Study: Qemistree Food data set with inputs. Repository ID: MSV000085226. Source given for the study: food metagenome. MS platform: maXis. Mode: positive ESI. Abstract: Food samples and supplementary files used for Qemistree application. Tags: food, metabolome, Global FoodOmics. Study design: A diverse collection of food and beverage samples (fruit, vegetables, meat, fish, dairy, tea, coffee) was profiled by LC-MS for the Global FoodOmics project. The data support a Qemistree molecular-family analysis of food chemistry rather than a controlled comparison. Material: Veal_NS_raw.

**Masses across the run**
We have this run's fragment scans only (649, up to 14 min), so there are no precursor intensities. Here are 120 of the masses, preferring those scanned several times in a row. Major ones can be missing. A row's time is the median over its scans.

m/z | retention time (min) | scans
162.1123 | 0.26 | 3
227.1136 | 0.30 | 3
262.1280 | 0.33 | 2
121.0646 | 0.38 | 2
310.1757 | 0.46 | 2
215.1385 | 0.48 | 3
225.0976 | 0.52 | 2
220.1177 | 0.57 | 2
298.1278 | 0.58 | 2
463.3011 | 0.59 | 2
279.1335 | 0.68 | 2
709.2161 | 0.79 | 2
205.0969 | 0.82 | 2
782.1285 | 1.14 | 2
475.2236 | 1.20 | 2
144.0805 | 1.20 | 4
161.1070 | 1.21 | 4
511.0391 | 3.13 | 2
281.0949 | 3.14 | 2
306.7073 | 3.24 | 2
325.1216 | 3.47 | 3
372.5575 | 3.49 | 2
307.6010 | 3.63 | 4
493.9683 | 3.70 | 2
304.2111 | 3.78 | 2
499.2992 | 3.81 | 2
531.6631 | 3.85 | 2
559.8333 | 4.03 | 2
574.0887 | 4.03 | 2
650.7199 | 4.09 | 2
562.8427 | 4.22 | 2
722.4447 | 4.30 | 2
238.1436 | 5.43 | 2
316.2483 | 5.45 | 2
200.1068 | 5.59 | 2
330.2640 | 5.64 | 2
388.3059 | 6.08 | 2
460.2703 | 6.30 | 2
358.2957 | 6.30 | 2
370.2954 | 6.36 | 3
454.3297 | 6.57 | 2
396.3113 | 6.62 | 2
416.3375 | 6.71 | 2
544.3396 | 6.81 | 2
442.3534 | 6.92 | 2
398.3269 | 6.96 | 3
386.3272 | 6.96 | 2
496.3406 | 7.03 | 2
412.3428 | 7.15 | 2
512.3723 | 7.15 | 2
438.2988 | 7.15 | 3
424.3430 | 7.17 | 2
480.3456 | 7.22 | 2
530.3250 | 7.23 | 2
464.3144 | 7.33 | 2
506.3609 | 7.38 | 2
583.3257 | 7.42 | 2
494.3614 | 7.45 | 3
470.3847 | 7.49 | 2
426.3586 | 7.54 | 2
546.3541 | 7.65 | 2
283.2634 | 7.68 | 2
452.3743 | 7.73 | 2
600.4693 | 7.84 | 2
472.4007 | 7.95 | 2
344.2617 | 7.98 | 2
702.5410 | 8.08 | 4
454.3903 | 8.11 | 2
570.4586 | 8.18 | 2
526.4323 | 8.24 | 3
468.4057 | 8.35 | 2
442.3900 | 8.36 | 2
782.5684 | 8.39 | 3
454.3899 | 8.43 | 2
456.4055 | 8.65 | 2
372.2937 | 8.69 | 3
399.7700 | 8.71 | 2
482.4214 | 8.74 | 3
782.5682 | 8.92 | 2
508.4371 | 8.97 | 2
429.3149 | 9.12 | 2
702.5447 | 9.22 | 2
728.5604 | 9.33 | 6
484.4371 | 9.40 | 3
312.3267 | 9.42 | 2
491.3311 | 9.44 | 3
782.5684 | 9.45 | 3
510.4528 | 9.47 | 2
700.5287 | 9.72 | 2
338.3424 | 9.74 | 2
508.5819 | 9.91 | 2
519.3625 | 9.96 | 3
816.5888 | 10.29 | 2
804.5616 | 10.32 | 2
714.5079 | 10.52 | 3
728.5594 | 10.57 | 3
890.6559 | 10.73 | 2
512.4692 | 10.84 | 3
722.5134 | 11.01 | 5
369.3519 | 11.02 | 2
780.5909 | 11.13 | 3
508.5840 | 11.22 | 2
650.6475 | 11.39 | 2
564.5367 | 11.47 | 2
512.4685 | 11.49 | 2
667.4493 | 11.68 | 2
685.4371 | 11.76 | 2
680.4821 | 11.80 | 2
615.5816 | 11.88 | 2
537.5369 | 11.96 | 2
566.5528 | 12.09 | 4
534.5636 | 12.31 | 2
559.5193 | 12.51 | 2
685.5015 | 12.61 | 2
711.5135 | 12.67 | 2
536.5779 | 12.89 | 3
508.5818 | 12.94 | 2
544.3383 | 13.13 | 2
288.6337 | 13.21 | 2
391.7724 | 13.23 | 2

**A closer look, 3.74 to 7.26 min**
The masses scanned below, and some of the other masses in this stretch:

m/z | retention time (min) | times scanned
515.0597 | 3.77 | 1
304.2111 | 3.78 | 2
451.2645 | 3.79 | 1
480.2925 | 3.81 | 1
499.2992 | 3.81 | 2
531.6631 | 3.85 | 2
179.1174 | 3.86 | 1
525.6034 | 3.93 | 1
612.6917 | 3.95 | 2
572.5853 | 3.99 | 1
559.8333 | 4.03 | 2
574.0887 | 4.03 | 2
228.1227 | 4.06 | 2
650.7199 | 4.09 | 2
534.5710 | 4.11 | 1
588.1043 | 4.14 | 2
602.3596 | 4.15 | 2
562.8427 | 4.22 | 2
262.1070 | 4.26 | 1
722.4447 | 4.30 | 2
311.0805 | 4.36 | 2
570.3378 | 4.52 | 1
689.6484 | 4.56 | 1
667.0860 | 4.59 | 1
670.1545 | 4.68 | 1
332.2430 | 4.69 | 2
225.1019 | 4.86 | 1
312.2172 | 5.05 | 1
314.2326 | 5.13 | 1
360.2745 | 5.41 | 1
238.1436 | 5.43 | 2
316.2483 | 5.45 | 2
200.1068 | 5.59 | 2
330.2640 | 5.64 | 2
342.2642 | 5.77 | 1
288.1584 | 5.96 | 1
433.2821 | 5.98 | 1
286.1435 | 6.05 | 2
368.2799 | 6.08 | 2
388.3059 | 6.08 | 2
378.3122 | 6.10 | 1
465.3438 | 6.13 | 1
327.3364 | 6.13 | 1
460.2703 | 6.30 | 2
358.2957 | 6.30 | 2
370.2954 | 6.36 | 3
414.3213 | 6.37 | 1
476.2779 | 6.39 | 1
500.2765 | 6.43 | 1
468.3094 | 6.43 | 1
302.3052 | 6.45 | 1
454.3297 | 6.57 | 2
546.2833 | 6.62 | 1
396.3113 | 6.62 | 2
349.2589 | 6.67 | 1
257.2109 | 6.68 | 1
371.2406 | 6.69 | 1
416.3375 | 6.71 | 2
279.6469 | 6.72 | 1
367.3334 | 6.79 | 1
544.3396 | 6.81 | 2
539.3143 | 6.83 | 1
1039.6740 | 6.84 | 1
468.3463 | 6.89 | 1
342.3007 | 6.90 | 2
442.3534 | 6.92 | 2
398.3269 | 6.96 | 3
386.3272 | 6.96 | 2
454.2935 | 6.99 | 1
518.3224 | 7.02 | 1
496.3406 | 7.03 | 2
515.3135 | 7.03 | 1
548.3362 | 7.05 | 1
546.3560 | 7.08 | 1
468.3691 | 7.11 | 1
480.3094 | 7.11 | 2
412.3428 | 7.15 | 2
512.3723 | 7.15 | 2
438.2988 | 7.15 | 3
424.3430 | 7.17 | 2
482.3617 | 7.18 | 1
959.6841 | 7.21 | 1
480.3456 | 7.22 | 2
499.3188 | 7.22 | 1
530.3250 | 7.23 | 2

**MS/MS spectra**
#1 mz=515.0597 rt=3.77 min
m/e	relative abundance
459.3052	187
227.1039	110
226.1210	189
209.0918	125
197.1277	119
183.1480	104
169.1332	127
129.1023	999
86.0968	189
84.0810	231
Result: Low-mass fragments fit 86.0968 C5H12N+, 84.0810 C5H10N+. Often a marker: 86.0968 (leucine or isoleucine immonium), 84.0810 (lysine or pipecolate immonium); isomers are possible. No confident formula. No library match.

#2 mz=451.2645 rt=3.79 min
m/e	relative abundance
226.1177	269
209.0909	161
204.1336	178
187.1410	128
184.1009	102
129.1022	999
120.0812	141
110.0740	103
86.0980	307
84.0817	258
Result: Low-mass fragments fit 120.0812 C8H10N+, 84.0817 C5H10N+. Often a marker: 84.0817 (lysine or pipecolate immonium); isomers are possible. No confident formula. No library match.

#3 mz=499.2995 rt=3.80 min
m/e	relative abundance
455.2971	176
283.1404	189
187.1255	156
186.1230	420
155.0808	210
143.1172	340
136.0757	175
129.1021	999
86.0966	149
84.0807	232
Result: Low-mass fragments fit 86.0966 C5H12N+, 84.0807 C5H10N+. Often a marker: 84.0807 (lysine or pipecolate immonium); isomers are possible. No confident formula. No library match.

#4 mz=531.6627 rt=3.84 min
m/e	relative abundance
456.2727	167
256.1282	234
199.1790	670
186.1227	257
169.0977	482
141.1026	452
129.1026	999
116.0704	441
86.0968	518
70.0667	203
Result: Low-mass fragments fit 141.1026 C7H13N2O+, 129.1026 C6H13N2O+, 116.0704 C5H10NO2+, 86.0968 C5H12N+. Often a marker: 86.0968 (leucine or isoleucine immonium); isomers are possible. No confident formula. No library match.

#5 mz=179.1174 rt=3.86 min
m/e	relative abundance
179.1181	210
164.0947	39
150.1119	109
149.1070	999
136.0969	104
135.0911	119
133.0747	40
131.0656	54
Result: Ion formula probably C10H15N2O+.
Peaks: 135.0911 C8H11N2+ (loss of C2H4O); 149.1070 C9H13N2+ (loss of CH2O); 179.1181 C10H15N2O+ (precursor)

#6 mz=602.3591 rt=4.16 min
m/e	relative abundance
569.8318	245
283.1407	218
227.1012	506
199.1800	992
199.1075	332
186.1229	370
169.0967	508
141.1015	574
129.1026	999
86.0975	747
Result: Low-mass fragments fit 129.1026 C6H13N2O+. No confident formula. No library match.

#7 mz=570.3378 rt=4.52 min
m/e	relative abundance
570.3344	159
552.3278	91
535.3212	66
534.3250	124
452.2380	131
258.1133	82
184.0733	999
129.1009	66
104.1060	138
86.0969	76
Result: Tentatively the lipid LPC 18:1;O3 (C26H52NO10P, [M+H]+).
Peaks: 86.0969 C5H12N+; 258.1133 C15H16NO3+; 552.3278 C26H51NO9P+ (loss of H2O); 570.3344 C26H53NO10P+ (precursor)

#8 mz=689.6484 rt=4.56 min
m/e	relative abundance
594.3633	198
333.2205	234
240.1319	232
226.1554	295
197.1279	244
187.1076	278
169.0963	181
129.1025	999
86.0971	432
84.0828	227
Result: Low-mass fragments fit 129.1025 C6H13N2O+, 86.0971 C5H12N+. Often a marker: 86.0971 (leucine or isoleucine immonium); isomers are possible. No confident formula. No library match.

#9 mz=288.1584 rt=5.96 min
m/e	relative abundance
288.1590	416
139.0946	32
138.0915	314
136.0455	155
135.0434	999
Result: [M+H]+ of C17H21NO3, probably Piperanine, O=C(C=CCCc1ccc2c(c1)OCO2)N1CCCCC1. Likely class: Benzodioxoles.
Candidates for C17H21NO3 [M+H]+, with the chance of each: Piperanine, O=C(C=CCCc1ccc2c(c1)OCO2)N1CCCCC1 0.84; something else 0.16
Peaks: 135.0434 C8H7O2+ methylenedioxybenzyl or methoxybenzoyl; 138.0915 C8H12NO+ (piece *C=CC(=O)N1CCCCC1); 288.1590 C17H22NO3+ (precursor)

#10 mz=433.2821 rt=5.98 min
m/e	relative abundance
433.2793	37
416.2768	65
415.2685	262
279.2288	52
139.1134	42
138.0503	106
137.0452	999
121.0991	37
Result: Ion formula probably C23H37N4O4+.
Peaks: 137.0452 C5H5N4O+; 279.2288 C13H31N2O4+; 415.2685 C23H35N4O3+ (loss of H2O); 433.2793 C23H37N4O4+ (precursor)

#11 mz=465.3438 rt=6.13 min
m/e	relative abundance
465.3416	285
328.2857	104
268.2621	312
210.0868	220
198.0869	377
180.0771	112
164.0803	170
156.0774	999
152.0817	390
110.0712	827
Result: Tentatively CCCCCCCCCCCCCCCC(=O)NCCC(=O)NC(Cc1cnc[nH]1)C(=O)O or a related isomer (C25H44N4O4, [M+H]+).
Peaks: 110.0712 C5H8N3+; 152.0817 C7H10N3O+; 156.0774 C6H10N3O2+; 180.0771 C8H10N3O2+; 198.0869 C8H12N3O3+; 210.0868 C9H12N3O3+; 328.2857 C19H38NO3+; 465.3416 C25H45N4O4+ (precursor)

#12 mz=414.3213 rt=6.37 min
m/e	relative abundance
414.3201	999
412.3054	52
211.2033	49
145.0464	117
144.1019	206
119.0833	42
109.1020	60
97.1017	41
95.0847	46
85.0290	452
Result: [M+H]+ of CAR 16:1;O, C23H43NO5 (rule-based lipid annotation).
Peaks: 85.0290 C4H5O2+; 95.0847 C7H11+; 97.1017 C7H13+; 109.1020 C8H13+; 144.1019 C7H14NO2+; 414.3201 C23H44NO5+ (precursor)

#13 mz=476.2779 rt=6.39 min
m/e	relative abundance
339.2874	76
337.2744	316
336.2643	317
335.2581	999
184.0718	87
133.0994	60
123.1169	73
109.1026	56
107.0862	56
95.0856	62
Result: Composition C23H43NO7P+; not identified further.
Peaks: 95.0856 C7H11+; 107.0862 C8H11+; 123.1169 C9H15+; 335.2581 C21H35O3+; 337.2744 C21H37O3+

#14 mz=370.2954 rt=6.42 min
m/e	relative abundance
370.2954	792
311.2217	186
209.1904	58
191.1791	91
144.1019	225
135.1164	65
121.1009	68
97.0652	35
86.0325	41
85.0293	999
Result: Lipid: CAR 14:1 (C21H39NO4, [M+H]+).
Peaks: 85.0293 C4H5O2+; 121.1009 C9H13+; 135.1164 C10H15+; 144.1019 C7H14NO2+; 191.1791 C14H23+; 209.1904 C14H25O+; 311.2217 C18H31O4+ (loss of C3H9N); 370.2954 C21H40NO4+ (precursor)

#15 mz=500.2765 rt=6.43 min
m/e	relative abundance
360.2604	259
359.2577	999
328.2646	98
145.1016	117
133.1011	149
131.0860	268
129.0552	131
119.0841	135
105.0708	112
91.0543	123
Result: Composition C25H43NO7P+; not identified further.
Peaks: 91.0543 C7H7+; 105.0708 C8H9+; 129.0552 C6H9O3+; 131.0860 C10H11+; 133.1011 C10H13+; 145.1016 C11H13+; 328.2646 C22H34NO+; 359.2577 C23H35O3+

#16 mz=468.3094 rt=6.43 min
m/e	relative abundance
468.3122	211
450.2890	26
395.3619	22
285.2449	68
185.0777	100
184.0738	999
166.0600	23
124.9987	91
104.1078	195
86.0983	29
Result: LPC 14:0, C22H46NO7P, [M+H]+; lysophosphatidylcholine by its class-specific fragments.
Peaks: 104.1078 C5H14NO+; 468.3122 C22H47NO7P+ (precursor)

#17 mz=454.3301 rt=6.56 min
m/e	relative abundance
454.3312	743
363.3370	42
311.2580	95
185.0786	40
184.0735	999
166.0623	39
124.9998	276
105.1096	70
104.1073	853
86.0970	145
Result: Likely the lipid LPC O-14:0 (C22H48NO6P, [M+H]+).
Peaks: 86.0970 C5H12N+; 104.1073 C5H14NO+; 124.9998 C2H6O4P+; 311.2580 C19H35O3+; 454.3312 C22H49NO6P+ (precursor)

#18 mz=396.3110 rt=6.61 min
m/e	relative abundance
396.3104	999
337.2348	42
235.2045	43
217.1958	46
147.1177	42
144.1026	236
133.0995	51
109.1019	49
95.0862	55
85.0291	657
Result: Lipid: CAR 16:2 (C23H41NO4, [M+H]+). Double-bond position and branching are not determined.
Peaks: 85.0291 C4H5O2+; 95.0862 C7H11+; 109.1019 C8H13+; 144.1026 C7H14NO2+; 147.1177 C11H15+; 217.1958 C16H25+; 235.2045 C16H27O+; 396.3104 C23H42NO4+ (precursor)

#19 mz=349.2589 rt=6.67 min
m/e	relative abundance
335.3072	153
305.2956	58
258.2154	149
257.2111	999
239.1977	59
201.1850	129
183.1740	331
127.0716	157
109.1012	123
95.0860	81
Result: Ranked ion formulas (unconfirmed): C18H37O6+ 0.81. Top candidate: [M+H]+ of C18H36O6. Under C18H37O6+: fragment formulas: 257.2111 C15H29O3+, 201.1850 C12H25O2+, 183.1740 C12H23O+, 109.1012 C8H13+, 95.0860 C7H11+. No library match.

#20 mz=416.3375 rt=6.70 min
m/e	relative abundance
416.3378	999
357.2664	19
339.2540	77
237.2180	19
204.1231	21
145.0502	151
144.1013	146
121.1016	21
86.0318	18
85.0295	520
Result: Level 3: CAR 16:0;O | C23H45NO5 | [M+H]+.
Peaks: 144.1013 C7H14NO2+; 145.0502 C6H9O4+; 204.1231 C9H18NO4+; 339.2540 C20H35O4+; 416.3378 C23H46NO5+ (precursor)

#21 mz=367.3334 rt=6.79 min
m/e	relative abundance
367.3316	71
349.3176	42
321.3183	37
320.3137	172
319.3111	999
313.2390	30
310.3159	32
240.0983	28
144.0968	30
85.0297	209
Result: Ranked ion formulas (unconfirmed): C22H43N2O2+ 0.20. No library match.

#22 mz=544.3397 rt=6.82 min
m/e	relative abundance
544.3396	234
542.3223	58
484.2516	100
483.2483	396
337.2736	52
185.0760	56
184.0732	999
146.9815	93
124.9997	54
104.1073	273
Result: Tentatively the lipid LPC 20:4 (C28H50NO7P, [M+H]+).
Peaks: 104.1073 C5H14NO+; 124.9997 C2H6O4P+; 337.2736 C21H37O3+; 544.3396 C28H51NO7P+ (precursor)

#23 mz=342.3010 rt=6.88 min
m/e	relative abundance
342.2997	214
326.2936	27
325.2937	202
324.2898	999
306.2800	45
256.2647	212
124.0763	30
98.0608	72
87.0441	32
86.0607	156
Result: Composition C20H40NO3+; not identified further.
Peaks: 86.0607 C4H8NO+; 98.0608 C5H8NO+; 256.2647 C16H34NO+ (loss of C4H6O2); 306.2800 C20H36NO+ (loss of 2 H2O); 324.2898 C20H38NO2+ (loss of H2O); 342.2997 C20H40NO3+ (precursor)

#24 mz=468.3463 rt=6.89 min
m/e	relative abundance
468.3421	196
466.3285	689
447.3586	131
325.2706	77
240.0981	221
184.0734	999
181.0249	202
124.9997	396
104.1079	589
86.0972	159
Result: Tentatively the lipid LPC O-15:0 (C23H50NO6P, [M+H]+).
Peaks: 86.0972 C5H12N+; 104.1079 C5H14NO+; 124.9997 C2H6O4P+; 468.3421 C23H51NO6P+ (precursor)

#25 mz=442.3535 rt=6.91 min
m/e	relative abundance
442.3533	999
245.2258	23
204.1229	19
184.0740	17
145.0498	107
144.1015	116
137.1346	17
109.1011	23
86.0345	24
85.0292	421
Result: Lipid: CAR 18:1;O (C25H47NO5, [M+H]+). The places of the oxygens and of any double bond are not determined.
Peaks: 85.0292 C4H5O2+; 109.1011 C8H13+; 144.1015 C7H14NO2+; 145.0498 C6H9O4+; 204.1229 C9H18NO4+; 442.3533 C25H48NO5+ (precursor)

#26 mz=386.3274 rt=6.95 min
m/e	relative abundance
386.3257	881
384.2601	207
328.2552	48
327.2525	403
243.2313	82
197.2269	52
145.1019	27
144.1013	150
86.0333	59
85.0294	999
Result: Level 3: CAR 15:0 | C22H43NO4 | [M+H]+.
Peaks: 85.0294 C4H5O2+; 144.1013 C7H14NO2+; 197.2269 C14H29+; 243.2313 C15H31O2+; 327.2525 C19H35O4+ (loss of C3H9N); 386.3257 C22H44NO4+ (precursor)

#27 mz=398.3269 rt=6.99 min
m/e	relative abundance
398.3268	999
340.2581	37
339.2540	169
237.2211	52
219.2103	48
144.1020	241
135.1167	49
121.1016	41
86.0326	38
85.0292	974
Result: [M+H]+ of CAR 16:1, C23H43NO4 (rule-based lipid annotation).
Peaks: 85.0292 C4H5O2+; 121.1016 C9H13+; 135.1167 C10H15+; 144.1020 C7H14NO2+; 219.2103 C16H27+; 237.2211 C16H29O+; 339.2540 C20H35O4+ (loss of C3H9N); 398.3268 C23H44NO4+ (precursor)

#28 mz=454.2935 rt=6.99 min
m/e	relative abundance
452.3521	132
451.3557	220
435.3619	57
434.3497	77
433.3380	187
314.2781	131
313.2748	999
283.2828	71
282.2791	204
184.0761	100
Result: Composition C21H45NO7P+; not identified further. Likely class: Glycerophospholipids.
Peaks: 282.2791 C18H36NO+; 313.2748 C19H37O3+

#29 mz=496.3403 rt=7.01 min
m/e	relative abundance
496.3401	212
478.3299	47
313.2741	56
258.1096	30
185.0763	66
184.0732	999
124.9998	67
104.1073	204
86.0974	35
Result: lysophosphatidylcholine; LPC 16:0; C24H50NO7P; [M+H]+.
Peaks: 104.1073 C5H14NO+; 124.9998 C2H6O4P+; 313.2741 C19H37O3+; 478.3299 C24H49NO6P+ (loss of H2O); 496.3401 C24H51NO7P+ (precursor)

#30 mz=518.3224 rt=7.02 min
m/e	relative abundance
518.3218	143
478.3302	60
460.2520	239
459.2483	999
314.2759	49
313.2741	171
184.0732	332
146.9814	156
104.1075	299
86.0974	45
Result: Appears at about the same time as scan 29, and together they fit one molecule, C24H50NO7P, as [M+H]+ there and [M+Na]+ here. Level 3: C24H50NO7P | [M+Na]+ | LPC 16:0 or isomer.
Peaks: 86.0974 C5H12N+; 104.1075 C5H14NO+; 146.9814 C2H5NaO4P+; 313.2741 C19H37O3+; 459.2483 C21H41NaO7P+ (loss of C3H9N)

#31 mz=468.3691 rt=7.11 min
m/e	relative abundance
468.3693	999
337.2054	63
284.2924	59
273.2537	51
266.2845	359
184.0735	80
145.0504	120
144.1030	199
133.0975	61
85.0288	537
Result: Fragments are those of a acylcarnitine. Mass fits CAR 20:2;O, C27H49NO5, as [M+H]+.
Peaks: 85.0288 C4H5O2+; 144.1030 C7H14NO2+; 145.0504 C6H9O4+; 266.2845 C18H36N+; 468.3693 C27H50NO5+ (precursor)

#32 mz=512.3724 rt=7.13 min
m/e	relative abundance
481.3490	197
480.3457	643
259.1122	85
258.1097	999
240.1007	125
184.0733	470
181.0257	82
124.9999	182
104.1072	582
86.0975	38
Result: C25H55NO7P+; most likely C25H54NO7P as [M+H]+. No structure assigned. Likely class: Glycerophospholipids.
Candidates for C25H54NO7P [M+H]+, with the chance of each: 1-O-(2-methoxyhexadecyl)-glycerol-3-phosphocholine, CCCCCCCCCCCCCCC(COCC(O)COP(=O)([O-])OCC[N+](C)(C)C)OC 0.23; CCCCCCCCCCCCCCCC(OC)OCC(O)COP(=O)([O-])OCC[N+](C)(C)C (in silico) 0.13; something else 0.64
Peaks: 104.1072 C5H14NO+; 124.9999 C2H6O4P+; 181.0257 C5H10O5P+; 240.1007 C8H19NO5P+; 258.1097 C8H21NO6P+; 480.3457 C24H51NO6P+ (loss of CH4O)

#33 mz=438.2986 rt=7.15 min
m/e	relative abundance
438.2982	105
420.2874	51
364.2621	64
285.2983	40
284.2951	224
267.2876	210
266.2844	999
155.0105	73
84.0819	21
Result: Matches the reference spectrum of LPE O-16:1: C21H44NO6P, ion [M+H]+.
Peaks: 155.0105 C3H8O5P+; 266.2844 C18H36N+; 284.2951 C18H38NO+; 364.2621 C18H39NO4P+ (loss of C3H6O2); 420.2874 C21H43NO5P+ (loss of H2O); 438.2982 C21H45NO6P+ (precursor)

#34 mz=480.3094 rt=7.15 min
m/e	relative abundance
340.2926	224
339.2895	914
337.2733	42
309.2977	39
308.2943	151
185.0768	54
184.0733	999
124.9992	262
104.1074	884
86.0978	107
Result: Composition C23H47NO7P+; not identified further. Likely class: Glycerophospholipids.
Peaks: 104.1074 C5H14NO+; 124.9992 C2H6O4P+; 308.2943 C20H38NO+; 337.2733 C21H37O3+; 339.2895 C21H39O3+

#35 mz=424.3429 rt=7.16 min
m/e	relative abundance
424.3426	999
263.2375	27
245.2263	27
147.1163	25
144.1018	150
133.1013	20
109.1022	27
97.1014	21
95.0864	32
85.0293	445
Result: [M+H]+ of CAR 18:2, C25H45NO4 (rule-based lipid annotation).
Peaks: 85.0293 C4H5O2+; 95.0864 C7H11+; 97.1014 C7H13+; 109.1022 C8H13+; 133.1013 C10H13+; 144.1018 C7H14NO2+; 147.1163 C11H15+; 245.2263 C18H29+; 263.2375 C18H31O+; 424.3426 C25H46NO4+ (precursor)

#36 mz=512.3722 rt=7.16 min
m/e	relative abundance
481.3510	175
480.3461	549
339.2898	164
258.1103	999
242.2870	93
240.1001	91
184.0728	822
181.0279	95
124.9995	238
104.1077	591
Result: C25H55NO7P+; most likely C25H54NO7P as [M+H]+. No structure assigned. Likely class: Glycerophospholipids.
Candidates for C25H54NO7P [M+H]+, with the chance of each: 1-O-(2-methoxyhexadecyl)-glycerol-3-phosphocholine, CCCCCCCCCCCCCCC(COCC(O)COP(=O)([O-])OCC[N+](C)(C)C)OC 0.23; CCCCCCCCCCCCCCCC(OC)OCC(O)COP(=O)([O-])OCC[N+](C)(C)C (in silico) 0.13; something else 0.64
Peaks: 104.1077 C5H14NO+; 124.9995 C2H6O4P+; 240.1001 C8H19NO5P+; 258.1103 C8H21NO6P+; 480.3461 C24H51NO6P+ (loss of CH4O)

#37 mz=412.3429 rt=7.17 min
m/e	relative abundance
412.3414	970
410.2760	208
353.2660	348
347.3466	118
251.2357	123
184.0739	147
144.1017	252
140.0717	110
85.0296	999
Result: Fragments are those of a acylcarnitine. Mass fits CAR 17:1, C24H45NO4, as [M+H]+.
Peaks: 144.1017 C7H14NO2+; 412.3414 C24H46NO4+ (precursor)

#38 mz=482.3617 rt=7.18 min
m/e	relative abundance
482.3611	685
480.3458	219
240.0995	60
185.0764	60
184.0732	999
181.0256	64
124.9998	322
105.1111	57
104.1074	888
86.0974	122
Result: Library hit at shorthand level: LPC O-16:0 | C24H52NO6P | [M+H]+.
Peaks: 86.0974 C5H12N+; 104.1074 C5H14NO+; 124.9998 C2H6O4P+; 482.3611 C24H53NO6P+ (precursor)

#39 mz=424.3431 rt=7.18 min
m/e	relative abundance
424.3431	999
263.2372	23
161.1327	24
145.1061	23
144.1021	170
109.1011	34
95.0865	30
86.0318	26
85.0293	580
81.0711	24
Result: Level 3: CAR 18:2 | C25H45NO4 | [M+H]+.
Peaks: 85.0293 C4H5O2+; 95.0865 C7H11+; 109.1011 C8H13+; 144.1021 C7H14NO2+; 161.1327 C12H17+; 263.2372 C18H31O+; 424.3431 C25H46NO4+ (precursor)

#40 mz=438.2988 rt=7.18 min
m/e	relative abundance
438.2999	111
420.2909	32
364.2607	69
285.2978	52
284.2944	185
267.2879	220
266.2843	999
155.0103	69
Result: Level 3: C21H44NO6P | [M+H]+ | LPE O-16:1 or isomer.
Peaks: 155.0103 C3H8O5P+; 266.2843 C18H36N+; 284.2944 C18H38NO+; 364.2607 C18H39NO4P+ (loss of C3H6O2); 438.2999 C21H45NO6P+ (precursor)

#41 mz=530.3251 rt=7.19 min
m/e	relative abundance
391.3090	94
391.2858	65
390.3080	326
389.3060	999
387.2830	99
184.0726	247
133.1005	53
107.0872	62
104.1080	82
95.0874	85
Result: Composition C27H49NO7P+; not identified further. Likely class: Glycerophospholipids.
Peaks: 104.1080 C5H14NO+; 133.1005 C10H13+; 389.3060 C25H41O3+; 391.2858 C24H39O4+

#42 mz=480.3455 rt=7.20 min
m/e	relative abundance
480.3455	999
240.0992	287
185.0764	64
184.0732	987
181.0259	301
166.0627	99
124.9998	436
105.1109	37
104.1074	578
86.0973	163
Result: Composition C24H51NO6P+; not identified further. Likely class: Glycerophospholipids.
Peaks: 86.0973 C5H12N+; 104.1074 C5H14NO+; 124.9998 C2H6O4P+; 166.0627 C5H13NO3P+; 181.0259 C5H10O5P+; 240.0992 C8H19NO5P+; 480.3455 C24H51NO6P+ (precursor)

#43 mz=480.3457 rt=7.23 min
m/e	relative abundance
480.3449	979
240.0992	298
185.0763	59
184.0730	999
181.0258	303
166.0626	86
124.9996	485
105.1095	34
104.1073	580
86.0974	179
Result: Composition C24H51NO6P+; not identified further.
Peaks: 86.0974 C5H12N+; 104.1073 C5H14NO+; 124.9996 C2H6O4P+; 166.0626 C5H13NO3P+; 181.0258 C5H10O5P+; 240.0992 C8H19NO5P+; 480.3449 C24H51NO6P+ (precursor)

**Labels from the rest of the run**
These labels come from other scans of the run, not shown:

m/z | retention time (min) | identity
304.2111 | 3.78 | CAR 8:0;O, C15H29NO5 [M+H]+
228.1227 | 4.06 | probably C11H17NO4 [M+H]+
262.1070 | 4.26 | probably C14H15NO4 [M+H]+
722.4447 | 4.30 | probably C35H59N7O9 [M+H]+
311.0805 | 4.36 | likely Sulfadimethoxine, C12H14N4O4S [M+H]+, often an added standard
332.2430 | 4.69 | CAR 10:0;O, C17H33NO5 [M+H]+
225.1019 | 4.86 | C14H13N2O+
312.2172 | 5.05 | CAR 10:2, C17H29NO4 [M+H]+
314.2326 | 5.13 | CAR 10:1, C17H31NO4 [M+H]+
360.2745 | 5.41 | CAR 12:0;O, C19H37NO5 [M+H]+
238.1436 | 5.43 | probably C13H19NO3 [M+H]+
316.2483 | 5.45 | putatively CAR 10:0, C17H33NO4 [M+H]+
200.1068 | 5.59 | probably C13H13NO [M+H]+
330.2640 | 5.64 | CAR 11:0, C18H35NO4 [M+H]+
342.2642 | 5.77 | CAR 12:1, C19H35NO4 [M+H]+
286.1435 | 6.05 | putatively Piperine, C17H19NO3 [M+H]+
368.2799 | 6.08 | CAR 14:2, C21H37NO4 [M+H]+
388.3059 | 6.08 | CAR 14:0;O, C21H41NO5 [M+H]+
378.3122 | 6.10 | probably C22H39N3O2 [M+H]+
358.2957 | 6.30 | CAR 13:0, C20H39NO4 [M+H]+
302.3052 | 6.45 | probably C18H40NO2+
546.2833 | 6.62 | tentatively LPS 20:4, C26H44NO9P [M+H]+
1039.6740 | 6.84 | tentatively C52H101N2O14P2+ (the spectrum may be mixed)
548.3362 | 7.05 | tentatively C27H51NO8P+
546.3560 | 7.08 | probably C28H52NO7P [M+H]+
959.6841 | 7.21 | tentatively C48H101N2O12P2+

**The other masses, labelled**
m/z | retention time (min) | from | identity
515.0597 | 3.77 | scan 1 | not assigned
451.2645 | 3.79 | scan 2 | not assigned
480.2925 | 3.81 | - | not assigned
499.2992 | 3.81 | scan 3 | not assigned
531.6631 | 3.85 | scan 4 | not assigned
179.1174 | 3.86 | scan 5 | tentatively C10H15N2O+
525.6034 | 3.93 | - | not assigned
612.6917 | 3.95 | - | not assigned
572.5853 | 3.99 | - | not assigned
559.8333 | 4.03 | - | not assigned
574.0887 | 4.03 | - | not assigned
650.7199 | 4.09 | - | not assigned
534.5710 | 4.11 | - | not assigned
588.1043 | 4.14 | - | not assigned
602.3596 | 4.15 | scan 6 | not assigned
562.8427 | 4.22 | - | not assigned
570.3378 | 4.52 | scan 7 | tentatively LPC 18:1;O3, C26H52NO10P [M+H]+
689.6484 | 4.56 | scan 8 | not assigned
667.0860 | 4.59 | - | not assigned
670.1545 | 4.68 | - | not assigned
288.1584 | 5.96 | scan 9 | likely Piperanine, C17H21NO3 [M+H]+
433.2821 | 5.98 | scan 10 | tentatively C23H37N4O4+
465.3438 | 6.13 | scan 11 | tentatively CCCCCCCCCCCCCCCC(=O)NCCC(=O)NC(Cc1cnc[nH]1)C(=O)O or an isomer, C25H44N4O4 [M+H]+
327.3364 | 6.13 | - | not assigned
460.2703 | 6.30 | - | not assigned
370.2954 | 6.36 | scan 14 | CAR 14:1, C21H39NO4 [M+H]+
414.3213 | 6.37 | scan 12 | CAR 16:1;O, C23H43NO5 [M+H]+
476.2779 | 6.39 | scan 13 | C23H43NO7P+
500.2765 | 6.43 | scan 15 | C25H43NO7P+
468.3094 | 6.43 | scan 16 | LPC 14:0, C22H46NO7P [M+H]+
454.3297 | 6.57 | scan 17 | likely LPC O-14:0, C22H48NO6P [M+H]+
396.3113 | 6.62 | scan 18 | CAR 16:2, C23H41NO4 [M+H]+
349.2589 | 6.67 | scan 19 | not assigned
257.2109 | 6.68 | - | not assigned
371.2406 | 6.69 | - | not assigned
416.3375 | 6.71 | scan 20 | CAR 16:0;O, C23H45NO5 [M+H]+
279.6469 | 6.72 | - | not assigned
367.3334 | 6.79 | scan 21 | not assigned
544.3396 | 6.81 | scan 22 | tentatively LPC 20:4, C28H50NO7P [M+H]+
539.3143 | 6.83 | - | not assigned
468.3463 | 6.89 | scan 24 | tentatively LPC O-15:0, C23H50NO6P [M+H]+
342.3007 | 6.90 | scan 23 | C20H40NO3+
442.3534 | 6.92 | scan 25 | CAR 18:1;O, C25H47NO5 [M+H]+
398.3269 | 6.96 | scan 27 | CAR 16:1, C23H43NO4 [M+H]+
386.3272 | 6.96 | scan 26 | CAR 15:0, C22H43NO4 [M+H]+
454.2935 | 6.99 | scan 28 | C21H45NO7P+
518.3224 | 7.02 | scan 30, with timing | probably [M+Na]+ of the molecule that gives 496.3406 (LPC 16:0)
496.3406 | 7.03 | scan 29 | LPC 16:0, C24H50NO7P [M+H]+
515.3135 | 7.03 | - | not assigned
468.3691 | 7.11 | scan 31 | CAR 20:2;O, C27H49NO5 [M+H]+
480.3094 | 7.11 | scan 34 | C23H47NO7P+
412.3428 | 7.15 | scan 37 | CAR 17:1, C24H45NO4 [M+H]+
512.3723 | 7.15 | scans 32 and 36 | probably C25H54NO7P [M+H]+
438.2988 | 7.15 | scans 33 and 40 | putatively LPE O-16:1, C21H44NO6P [M+H]+
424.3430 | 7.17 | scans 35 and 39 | CAR 18:2, C25H45NO4 [M+H]+
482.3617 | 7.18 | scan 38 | putatively LPC O-16:0, C24H52NO6P [M+H]+
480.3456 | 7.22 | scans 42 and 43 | C24H51NO6P+
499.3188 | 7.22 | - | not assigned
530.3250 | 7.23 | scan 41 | C27H49NO7P+

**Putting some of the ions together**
- At 7.03 min, 2 masses probably come from one molecule, LPC 16:0 (C24H50NO7P): 496.3406 [M+H]+ and 518.3224 [M+Na]+.